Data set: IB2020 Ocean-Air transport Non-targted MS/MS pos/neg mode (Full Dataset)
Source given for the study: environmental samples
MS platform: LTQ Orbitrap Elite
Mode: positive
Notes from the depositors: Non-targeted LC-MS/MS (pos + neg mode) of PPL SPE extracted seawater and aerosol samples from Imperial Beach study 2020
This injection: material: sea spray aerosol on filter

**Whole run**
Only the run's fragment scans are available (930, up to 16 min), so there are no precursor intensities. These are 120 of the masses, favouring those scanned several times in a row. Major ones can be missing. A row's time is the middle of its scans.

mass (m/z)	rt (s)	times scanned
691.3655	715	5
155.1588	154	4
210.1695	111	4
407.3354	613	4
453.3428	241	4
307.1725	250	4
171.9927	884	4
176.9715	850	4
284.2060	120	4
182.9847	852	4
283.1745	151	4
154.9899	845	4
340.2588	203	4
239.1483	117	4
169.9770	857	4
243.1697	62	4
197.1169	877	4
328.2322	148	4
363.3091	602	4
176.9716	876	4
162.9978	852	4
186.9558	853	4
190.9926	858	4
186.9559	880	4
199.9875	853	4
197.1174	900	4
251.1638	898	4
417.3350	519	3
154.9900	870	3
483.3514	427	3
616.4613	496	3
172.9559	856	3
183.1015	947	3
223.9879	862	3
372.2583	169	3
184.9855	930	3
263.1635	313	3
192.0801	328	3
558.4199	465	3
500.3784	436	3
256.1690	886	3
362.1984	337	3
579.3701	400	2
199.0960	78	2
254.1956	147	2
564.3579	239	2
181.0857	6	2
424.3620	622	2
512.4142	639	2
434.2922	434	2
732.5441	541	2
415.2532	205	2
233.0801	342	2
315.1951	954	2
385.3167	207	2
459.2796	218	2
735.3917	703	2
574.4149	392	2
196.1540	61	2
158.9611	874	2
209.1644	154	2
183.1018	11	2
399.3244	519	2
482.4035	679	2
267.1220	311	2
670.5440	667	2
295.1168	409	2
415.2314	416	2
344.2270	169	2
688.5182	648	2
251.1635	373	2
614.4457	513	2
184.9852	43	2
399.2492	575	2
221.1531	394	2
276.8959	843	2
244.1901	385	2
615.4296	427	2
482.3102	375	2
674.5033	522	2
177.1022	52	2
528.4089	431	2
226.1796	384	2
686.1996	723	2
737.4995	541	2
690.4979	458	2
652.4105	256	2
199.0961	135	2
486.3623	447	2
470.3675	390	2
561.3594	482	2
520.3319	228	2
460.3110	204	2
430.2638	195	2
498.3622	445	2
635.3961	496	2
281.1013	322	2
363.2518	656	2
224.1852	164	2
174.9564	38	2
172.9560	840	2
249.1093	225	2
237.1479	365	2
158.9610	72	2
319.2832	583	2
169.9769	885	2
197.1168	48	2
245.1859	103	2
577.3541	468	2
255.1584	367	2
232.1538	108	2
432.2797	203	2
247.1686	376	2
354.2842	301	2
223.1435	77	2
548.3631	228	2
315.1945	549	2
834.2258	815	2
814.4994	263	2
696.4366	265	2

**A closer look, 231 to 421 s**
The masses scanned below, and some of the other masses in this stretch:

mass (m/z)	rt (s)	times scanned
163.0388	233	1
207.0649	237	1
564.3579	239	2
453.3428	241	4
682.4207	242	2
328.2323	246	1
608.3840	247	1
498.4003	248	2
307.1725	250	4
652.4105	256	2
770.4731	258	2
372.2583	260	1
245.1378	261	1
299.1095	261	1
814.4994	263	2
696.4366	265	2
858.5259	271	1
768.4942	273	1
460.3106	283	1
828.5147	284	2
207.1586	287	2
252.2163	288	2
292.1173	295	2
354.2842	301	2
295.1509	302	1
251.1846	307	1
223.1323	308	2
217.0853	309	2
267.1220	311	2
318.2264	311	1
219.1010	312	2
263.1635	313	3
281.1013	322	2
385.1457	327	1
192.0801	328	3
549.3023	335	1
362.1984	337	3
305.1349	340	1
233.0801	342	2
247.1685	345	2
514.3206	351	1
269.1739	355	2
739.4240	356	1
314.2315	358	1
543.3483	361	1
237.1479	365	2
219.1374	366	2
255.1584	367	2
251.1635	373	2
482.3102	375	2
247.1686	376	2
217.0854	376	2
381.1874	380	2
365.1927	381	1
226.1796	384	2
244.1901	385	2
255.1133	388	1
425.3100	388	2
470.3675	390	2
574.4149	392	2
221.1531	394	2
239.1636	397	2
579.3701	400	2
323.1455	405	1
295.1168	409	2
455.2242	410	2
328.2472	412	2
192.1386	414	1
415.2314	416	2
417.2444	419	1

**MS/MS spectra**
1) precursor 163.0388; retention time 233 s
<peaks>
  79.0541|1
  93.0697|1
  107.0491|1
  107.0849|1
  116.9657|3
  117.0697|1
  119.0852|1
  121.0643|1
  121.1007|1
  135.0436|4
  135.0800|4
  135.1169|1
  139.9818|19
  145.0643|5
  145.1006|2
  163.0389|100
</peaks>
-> Ion formula probably C9H7O3+. This scan alone may not settle the call.

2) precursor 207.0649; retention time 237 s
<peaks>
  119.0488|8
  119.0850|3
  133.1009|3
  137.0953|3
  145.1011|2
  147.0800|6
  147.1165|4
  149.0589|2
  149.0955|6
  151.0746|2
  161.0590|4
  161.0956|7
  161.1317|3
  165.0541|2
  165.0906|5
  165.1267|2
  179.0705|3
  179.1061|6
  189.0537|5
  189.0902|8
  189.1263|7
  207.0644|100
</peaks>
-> Composition C11H11O4+; not identified further.

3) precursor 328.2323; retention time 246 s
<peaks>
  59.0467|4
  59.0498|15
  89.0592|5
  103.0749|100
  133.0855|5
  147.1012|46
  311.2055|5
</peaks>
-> Tentatively COCCOCCOCCOCCOCCOCCOC or a related isomer (C14H30O7, [M+NH4]+). Likely class: Organooxygen compounds.
Chance of each structure for C14H30O7 [M+NH4]+:
COCCOCCOCCOCCOCCOCCOC 32%
COCCOCCOCCOCCCOCCOCCO 6%
OCCOCCOCCCOCCCOCCOCCO 5%
something else 57%
Fragment ions:
59.0498 C3H7O+
89.0592 C4H9O2+
103.0749 C5H11O2+
133.0855 C6H13O3+
147.1012 C7H15O3+
311.2055 C14H31O7+

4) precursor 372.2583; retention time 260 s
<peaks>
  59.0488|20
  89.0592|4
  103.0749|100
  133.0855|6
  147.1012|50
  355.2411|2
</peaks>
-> Likely COCCOCCOCCOCCOCCOCCOCCOC (C16H34O8, [M+NH4]+). Likely class: Organooxygen compounds.
Chance of each structure for C16H34O8 [M+NH4]+:
COCCOCCOCCOCCOCCOCCOCCOC 79%
something else 21%
Fragment ions:
59.0488 C3H7O+
103.0749 C5H11O2+
133.0855 C6H13O3+
147.1012 C7H15O3+

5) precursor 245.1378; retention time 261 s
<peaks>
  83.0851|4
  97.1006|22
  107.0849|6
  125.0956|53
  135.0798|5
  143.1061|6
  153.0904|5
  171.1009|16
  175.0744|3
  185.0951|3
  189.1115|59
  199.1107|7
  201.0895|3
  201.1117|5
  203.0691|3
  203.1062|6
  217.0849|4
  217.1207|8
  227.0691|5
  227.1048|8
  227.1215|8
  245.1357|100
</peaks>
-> Low-mass fragments fit 171.1009 C9H15O3+, 143.1061 C8H15O2+, 125.0956 C8H13O+, 107.0849 C8H11+, 97.1006 C7H13+, 83.0851 C6H11+. Tentative formulas, best first: C12H21O5+ 0.39. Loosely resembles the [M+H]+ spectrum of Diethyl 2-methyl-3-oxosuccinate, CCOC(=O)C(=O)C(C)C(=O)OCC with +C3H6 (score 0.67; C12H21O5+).

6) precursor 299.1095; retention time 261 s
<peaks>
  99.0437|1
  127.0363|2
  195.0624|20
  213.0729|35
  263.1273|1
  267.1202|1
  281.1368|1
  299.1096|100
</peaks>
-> Likely 3R-[3R-(3R-Hydroxybutyryloxy)-butyryloxy)buteric acid, CC(O)CC(=O)OC(C)CC(=O)OC(C)CC(=O)O (C12H20O7, [M+Na]+).
Chance of each structure for C12H20O7 [M+Na]+:
3R-[3R-(3R-Hydroxybutyryloxy)-butyryloxy)buteric acid, CC(O)CC(=O)OC(C)CC(=O)OC(C)CC(=O)O 71%
something else 29%
Fragment ions:
127.0363 C4H8NaO3+
195.0624 C8H12NaO4+
213.0729 C8H14NaO5+
299.1096 precursor

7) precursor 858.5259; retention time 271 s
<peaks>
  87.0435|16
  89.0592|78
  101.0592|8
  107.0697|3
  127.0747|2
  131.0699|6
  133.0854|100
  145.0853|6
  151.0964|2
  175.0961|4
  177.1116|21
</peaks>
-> Ion formula probably C37H80NO20+.
Fragment ions:
87.0435 C4H7O2+
89.0592 C4H9O2+
101.0592 C5H9O2+
131.0699 C6H11O3+
133.0854 C6H13O3+
145.0853 C7H13O3+
177.1116 C8H17O4+

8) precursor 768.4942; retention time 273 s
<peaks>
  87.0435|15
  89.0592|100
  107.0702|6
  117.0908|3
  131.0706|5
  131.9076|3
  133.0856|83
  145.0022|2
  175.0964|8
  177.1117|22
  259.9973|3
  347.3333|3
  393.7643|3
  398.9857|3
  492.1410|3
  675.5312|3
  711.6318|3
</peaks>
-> Likely formula C34H70O17 ([M+NH4]+, ion C34H74NO17+). Likely class: Organooxygen compounds.
Chance of each structure for C34H70O17 [M+NH4]+:
CCC(CO)(COCCOCCOCCOCCOCCOCCOCCO)COCCOCCOCCOCCOCCOCCOCCO (in silico) 7%
CCC(COCCOCCOCCOCCO)(COCCOCCOCCOCCOCCO)COCCOCCOCCOCCOCCO (in silico) 4%
something else 89%
Fragment ions:
87.0435 C4H7O2+
89.0592 C4H9O2+
107.0702 C4H11O3+
131.0706 C6H11O3+
133.0856 C6H13O3+
175.0964 C8H15O4+
177.1117 C8H17O4+

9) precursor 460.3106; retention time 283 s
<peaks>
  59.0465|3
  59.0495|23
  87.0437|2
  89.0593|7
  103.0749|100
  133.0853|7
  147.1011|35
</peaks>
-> Likely COCCOCCOCCOCCOCCOCCOCCOCCOCCOC (C20H42O10, [M+NH4]+). Likely class: Organooxygen compounds.
Chance of each structure for C20H42O10 [M+NH4]+:
COCCOCCOCCOCCOCCOCCOCCOCCOCCOC 72%
something else 28%
Fragment ions:
59.0495 C3H7O+
89.0593 C4H9O2+
103.0749 C5H11O2+
133.0853 C6H13O3+
147.1011 C7H15O3+

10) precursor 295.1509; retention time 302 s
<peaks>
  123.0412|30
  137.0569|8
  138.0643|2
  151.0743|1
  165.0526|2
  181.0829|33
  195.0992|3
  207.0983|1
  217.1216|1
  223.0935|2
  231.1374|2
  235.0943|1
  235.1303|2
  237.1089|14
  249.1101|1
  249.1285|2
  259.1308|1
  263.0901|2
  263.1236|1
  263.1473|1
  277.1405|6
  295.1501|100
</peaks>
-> Ion formula probably C14H24NaO5+. This scan alone may not settle the call.
Fragment ions:
123.0412 C5H8NaO2+
137.0569 C6H10NaO2+
181.0829 C8H14NaO3+
195.0992 C9H16NaO3+
207.0983 C10H16NaO3+
223.0935 C10H16NaO4+
235.1303 C12H20NaO3+
237.1089 C11H18NaO4+
263.1236 C13H20NaO4+
277.1405 C14H22NaO4+
295.1501 precursor

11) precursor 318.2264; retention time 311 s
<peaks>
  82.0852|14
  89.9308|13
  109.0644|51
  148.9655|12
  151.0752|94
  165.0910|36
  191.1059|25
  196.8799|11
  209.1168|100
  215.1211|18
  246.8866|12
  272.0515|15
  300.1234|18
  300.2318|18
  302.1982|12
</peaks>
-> Ion formula probably C16H32NO5+. Another ion of the same compound would help confirm this.

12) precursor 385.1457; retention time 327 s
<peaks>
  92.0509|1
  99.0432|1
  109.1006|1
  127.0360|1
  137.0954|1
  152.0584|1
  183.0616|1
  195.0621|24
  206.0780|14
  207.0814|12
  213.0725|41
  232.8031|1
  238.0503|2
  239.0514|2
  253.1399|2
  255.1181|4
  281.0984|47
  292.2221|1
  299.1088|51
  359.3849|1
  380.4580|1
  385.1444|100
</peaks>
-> Likely CC(O)CC(=O)OC(C)CC(=O)OC(C)CC(=O)OC(C)CC(=O)O (C16H26O9, [M+Na]+). Likely class: Carboxylic acids and derivatives.
Chance of each structure for C16H26O9 [M+Na]+:
CC(O)CC(=O)OC(C)CC(=O)OC(C)CC(=O)OC(C)CC(=O)O 77%
something else 23%
Fragment ions:
195.0621 C8H12NaO4+
213.0725 C8H14NaO5+
239.0514 C9H12NaO6+
253.1399 C12H22NaO4+
281.0984 C12H18NaO6+
299.1088 C12H20NaO7+
385.1444 precursor

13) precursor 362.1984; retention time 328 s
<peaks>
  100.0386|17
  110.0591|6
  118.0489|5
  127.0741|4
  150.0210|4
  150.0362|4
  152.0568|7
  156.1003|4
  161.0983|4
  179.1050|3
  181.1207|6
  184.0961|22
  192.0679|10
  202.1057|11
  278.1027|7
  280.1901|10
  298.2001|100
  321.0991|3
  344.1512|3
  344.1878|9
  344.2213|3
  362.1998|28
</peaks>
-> Ion formula probably C17H32NO5S+.
Fragment ions:
100.0386 C4H6NO2+
110.0591 C6H8NO+
118.0489 C4H8NO3+
127.0741 C7H11O2+
150.0210 C4H8NO3S+
161.0983 C8H17OS+
181.1207 C11H17O2+
184.0961 C9H14NO3+
192.0679 C7H14NO3S+
202.1057 C9H16NO4+
280.1901 C16H26NO3+
298.2001 C16H28NO4+
344.1878 C17H30NO4S+
362.1998 precursor

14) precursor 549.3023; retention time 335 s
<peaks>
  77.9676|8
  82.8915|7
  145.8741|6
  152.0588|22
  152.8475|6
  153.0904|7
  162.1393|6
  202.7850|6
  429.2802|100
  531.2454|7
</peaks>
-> Tentative formulas, best first: C28H46NaO9+ 0.32.

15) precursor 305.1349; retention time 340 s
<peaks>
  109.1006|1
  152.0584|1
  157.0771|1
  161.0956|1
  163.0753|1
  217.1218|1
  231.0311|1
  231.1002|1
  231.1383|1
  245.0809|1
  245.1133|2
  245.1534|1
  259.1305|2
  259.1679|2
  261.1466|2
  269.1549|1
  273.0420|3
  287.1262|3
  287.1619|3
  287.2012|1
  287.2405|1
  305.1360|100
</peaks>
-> Ion formula probably C15H22NaO5+.

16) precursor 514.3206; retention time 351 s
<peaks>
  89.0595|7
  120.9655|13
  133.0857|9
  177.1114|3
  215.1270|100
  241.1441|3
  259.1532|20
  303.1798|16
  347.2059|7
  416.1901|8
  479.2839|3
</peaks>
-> Likely formula C23H44O11 ([M+NH4]+, ion C23H48NO11+).
Chance of each structure for C23H44O11 [M+NH4]+:
O=C(O)CCCCCCCC(=O)OCCOCCOCCOCCOCCOCCOCCO (in silico) 15%
O=C(CCCCCCCC(=O)OCCOCCOCCOCCO)OCCOCCOCCO (in silico) 7%
something else 78%
Fragment ions:
89.0595 C4H9O2+
133.0857 C6H13O3+
215.1270 C11H19O4+
259.1532 C13H23O5+

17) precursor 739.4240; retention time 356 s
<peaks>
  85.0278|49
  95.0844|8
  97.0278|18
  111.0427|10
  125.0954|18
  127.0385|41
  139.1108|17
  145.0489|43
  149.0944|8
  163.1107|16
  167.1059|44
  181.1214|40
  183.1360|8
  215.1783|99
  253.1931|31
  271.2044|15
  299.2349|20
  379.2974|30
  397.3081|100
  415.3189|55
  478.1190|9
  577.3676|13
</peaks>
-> Tentatively Melongoside F, CC1CCC2(OC1)OC1CC3C4CC=C5CC(OC6OC(CO)C(O)C(O)C6OC6OC(CO)C(O)C(O)C6O)CCC5(C)C4CCC3(C)C1C2C or a related isomer (C39H62O13, [M+H]+).
Fragment ions:
85.0278 C4H5O2+
95.0844 C7H11+
97.0278 C5H5O2+
111.0427 C6H7O2+
125.0954 C8H13O+
127.0385 C6H7O3+
139.1108 C9H15O+
145.0489 C6H9O4+
163.1107 C11H15O+
167.1059 C10H15O2+
181.1214 C11H17O2+
215.1783 C16H23+
253.1931 C19H25+
271.2044 C19H27O+
299.2349 C21H31O+
379.2974 C27H39O+
397.3081 C27H41O2+
415.3189 C27H43O3+

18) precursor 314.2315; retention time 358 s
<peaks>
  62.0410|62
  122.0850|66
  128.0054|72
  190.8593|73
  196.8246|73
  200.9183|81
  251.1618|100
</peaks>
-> Ion formula probably C17H32NO4+.

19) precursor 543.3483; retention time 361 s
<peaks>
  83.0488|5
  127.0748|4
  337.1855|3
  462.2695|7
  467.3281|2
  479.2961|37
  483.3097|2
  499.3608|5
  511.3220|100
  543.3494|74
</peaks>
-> Precursor loses CH4O to 511.3220. Low-mass fragments fit 83.0488 C5H7O+.

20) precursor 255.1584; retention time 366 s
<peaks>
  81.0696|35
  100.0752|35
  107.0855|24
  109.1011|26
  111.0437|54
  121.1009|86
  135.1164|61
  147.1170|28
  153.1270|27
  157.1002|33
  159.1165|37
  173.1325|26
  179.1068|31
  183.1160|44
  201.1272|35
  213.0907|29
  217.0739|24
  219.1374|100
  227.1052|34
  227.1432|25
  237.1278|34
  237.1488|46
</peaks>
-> Likely formula C14H22O4 ([M+H]+, ion C14H23O4+).
Fragment ions:
81.0696 C6H9+
107.0855 C8H11+
109.1011 C8H13+
111.0437 C6H7O2+
121.1009 C9H13+
135.1164 C10H15+
147.1170 C11H15+
153.1270 C10H17O+
157.1002 C12H13+
159.1165 C12H15+
173.1325 C13H17+
179.1068 C11H15O2+
183.1160 C14H15+
201.1272 C14H17O+
219.1374 C14H19O2+

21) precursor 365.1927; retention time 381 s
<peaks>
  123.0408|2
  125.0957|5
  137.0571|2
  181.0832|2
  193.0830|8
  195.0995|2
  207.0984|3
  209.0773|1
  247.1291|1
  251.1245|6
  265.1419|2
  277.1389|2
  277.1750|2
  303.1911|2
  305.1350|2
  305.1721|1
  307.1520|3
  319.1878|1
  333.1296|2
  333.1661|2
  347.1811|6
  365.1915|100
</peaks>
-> Ion formula probably C18H30NaO6+.
Fragment ions:
123.0408 C5H8NaO2+
125.0957 C8H13O+
137.0571 C6H10NaO2+
181.0832 C8H14NaO3+
193.0830 C9H14NaO3+
207.0984 C10H16NaO3+
209.0773 C9H14NaO4+
247.1291 C13H20NaO3+
251.1245 C12H20NaO4+
265.1419 C15H21O4+
277.1389 C14H22NaO4+
303.1911 C17H28NaO3+
305.1350 C15H22NaO5+
305.1721 C16H26NaO4+
319.1878 C17H28NaO4+
333.1661 C17H26NaO5+
347.1811 C18H28NaO5+
365.1915 precursor

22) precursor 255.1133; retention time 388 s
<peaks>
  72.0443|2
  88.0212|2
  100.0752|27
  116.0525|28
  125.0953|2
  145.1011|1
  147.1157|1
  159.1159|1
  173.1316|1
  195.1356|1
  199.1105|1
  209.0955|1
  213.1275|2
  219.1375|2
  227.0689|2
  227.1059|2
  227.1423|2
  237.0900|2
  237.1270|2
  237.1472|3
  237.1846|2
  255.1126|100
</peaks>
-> Low-mass fragments fit 173.1316 C13H17+, 159.1159 C12H15+, 125.0953 C8H13O+, 100.0752 C5H10NO+, 72.0443 C3H6NO+.

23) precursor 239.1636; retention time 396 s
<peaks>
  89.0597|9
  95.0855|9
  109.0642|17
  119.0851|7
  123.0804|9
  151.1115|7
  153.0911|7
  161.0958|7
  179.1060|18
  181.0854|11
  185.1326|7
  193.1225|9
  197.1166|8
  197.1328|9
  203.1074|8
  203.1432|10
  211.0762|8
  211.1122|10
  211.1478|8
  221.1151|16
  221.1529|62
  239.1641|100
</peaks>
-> Likely formula C14H22O3 ([M+H]+, ion C14H23O3+).
Fragment ions:
95.0855 C7H11+
109.0642 C7H9O+
119.0851 C9H11+
123.0804 C8H11O+
151.1115 C10H15O+
153.0911 C9H13O2+
161.0958 C11H13O+
179.1060 C11H15O2+
181.0854 C10H13O3+
185.1326 C14H17+
193.1225 C12H17O2+
197.1166 C11H17O3+
203.1432 C14H19O+
221.1529 C14H21O2+
239.1641 precursor

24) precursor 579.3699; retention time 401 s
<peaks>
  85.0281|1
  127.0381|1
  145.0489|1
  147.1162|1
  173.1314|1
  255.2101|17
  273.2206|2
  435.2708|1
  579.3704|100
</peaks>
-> Likely formula C27H56O11 ([M+Na]+, ion C27H56NaO11+). Another ion of the same compound would help confirm this.
Fragment ions:
85.0281 C4H5O2+
145.0489 C6H9O4+
147.1162 C11H15+
173.1314 C13H17+
255.2101 C19H27+
273.2206 C19H29O+
579.3704 precursor

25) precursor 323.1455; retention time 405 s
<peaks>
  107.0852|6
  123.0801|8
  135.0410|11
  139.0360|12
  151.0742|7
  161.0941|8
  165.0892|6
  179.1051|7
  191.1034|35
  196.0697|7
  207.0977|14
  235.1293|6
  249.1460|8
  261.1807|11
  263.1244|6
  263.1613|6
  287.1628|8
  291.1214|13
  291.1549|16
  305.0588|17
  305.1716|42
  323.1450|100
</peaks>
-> Likely formula C15H24O6 ([M+Na]+, ion C15H24NaO6+). This scan alone may not settle the call.
Fragment ions:
107.0852 C8H11+
123.0801 C8H11O+
135.0410 C6H8NaO2+
139.0360 C5H8NaO3+
151.0742 C9H11O2+
179.1051 C11H15O2+
191.1034 C10H16NaO2+
207.0977 C10H16NaO3+
235.1293 C12H20NaO3+
249.1460 C13H22NaO3+
263.1244 C13H20NaO4+
323.1450 precursor

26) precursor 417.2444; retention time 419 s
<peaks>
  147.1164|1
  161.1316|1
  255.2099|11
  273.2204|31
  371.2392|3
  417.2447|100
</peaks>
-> Ion formula probably C19H38NaO8+. This scan alone may not settle the call.

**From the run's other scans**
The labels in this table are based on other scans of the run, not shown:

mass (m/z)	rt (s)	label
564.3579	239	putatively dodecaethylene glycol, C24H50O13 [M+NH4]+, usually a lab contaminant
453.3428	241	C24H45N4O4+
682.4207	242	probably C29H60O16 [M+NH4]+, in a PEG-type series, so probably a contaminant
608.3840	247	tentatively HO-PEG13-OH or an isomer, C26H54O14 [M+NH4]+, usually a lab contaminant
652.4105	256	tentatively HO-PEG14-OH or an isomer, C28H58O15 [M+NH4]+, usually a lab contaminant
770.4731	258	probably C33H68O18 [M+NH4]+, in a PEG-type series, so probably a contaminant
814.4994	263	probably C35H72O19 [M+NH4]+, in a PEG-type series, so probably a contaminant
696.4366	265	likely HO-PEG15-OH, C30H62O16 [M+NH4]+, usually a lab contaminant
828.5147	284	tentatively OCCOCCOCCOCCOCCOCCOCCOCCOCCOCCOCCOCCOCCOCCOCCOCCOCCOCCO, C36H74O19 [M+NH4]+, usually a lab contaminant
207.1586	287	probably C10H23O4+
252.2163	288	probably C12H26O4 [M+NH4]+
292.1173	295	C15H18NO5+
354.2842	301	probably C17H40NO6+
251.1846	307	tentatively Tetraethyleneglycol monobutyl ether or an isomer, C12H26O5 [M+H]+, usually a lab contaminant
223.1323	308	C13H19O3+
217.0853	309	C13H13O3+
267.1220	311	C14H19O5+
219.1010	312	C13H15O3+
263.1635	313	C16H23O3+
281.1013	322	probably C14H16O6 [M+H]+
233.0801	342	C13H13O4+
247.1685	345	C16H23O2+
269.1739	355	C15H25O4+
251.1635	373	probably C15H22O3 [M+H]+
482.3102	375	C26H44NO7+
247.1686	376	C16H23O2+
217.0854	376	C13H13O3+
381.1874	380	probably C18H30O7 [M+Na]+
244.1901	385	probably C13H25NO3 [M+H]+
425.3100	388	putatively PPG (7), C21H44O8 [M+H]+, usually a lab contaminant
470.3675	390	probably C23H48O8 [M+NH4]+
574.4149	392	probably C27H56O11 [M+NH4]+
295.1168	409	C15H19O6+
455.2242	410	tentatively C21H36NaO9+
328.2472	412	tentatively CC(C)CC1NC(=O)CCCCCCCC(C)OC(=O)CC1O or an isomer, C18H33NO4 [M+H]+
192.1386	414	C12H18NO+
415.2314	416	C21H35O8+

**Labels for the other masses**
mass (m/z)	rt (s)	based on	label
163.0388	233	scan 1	tentatively C9H7O3+
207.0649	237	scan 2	probably C11H11O4+
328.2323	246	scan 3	tentatively COCCOCCOCCOCCOCCOCCOC or an isomer, C14H30O7 [M+NH4]+, usually a lab contaminant
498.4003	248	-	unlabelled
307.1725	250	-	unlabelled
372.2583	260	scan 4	likely COCCOCCOCCOCCOCCOCCOCCOC, C16H34O8 [M+NH4]+, usually a lab contaminant
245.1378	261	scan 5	unlabelled
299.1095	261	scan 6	likely 3R-[3R-(3R-Hydroxybutyryloxy)-butyryloxy)buteric acid, C12H20O7 [M+Na]+
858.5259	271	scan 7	tentatively C37H80NO20+, in a PEG-type series, so probably a contaminant
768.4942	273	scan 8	probably C34H70O17 [M+NH4]+
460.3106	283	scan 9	likely COCCOCCOCCOCCOCCOCCOCCOCCOCCOC, C20H42O10 [M+NH4]+, usually a lab contaminant
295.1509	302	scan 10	tentatively C14H24NaO5+
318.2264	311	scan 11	tentatively C16H32NO5+
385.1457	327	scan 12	likely CC(O)CC(=O)OC(C)CC(=O)OC(C)CC(=O)OC(C)CC(=O)O, C16H26O9 [M+Na]+
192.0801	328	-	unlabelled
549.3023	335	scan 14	unlabelled
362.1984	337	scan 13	tentatively C17H32NO5S+
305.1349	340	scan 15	tentatively C15H22NaO5+
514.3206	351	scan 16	probably C23H44O11 [M+NH4]+
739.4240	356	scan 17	tentatively Melongoside F or an isomer, C39H62O13 [M+H]+
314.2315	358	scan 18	tentatively C17H32NO4+
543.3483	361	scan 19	unlabelled
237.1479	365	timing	probably [M+H-H2O]+ of the molecule that gives 255.1584 (C14H22O4)
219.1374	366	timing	probably [M+H-2H2O]+ of the molecule that gives 255.1584 (C14H22O4)
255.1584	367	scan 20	probably C14H22O4 [M+H]+
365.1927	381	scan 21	tentatively C18H30NaO6+
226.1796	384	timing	probably [M+H-H2O]+ of the molecule that gives 244.1901 (C13H25NO3)
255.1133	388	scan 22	unlabelled
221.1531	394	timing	probably [M+H-H2O]+ of the molecule that gives 239.1636 (C14H22O3)
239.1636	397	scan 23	probably C14H22O3 [M+H]+
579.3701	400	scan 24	probably C27H56O11 [M+Na]+
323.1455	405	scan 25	probably C15H24O6 [M+Na]+
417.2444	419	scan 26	tentatively C19H38NaO8+

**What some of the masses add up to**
- At 367 s, 3 masses probably come from one molecule, C14H22O4: 255.1584 [M+H]+, 237.1479 [M+H-H2O]+ and 219.1374 [M+H-2H2O]+.
- At 385 s, 2 masses probably come from one molecule, C13H25NO3: 244.1901 [M+H]+ and 226.1796 [M+H-H2O]+.
- At 397 s, 2 masses probably come from one molecule, C14H22O3: 239.1636 [M+H]+ and 221.1531 [M+H-H2O]+.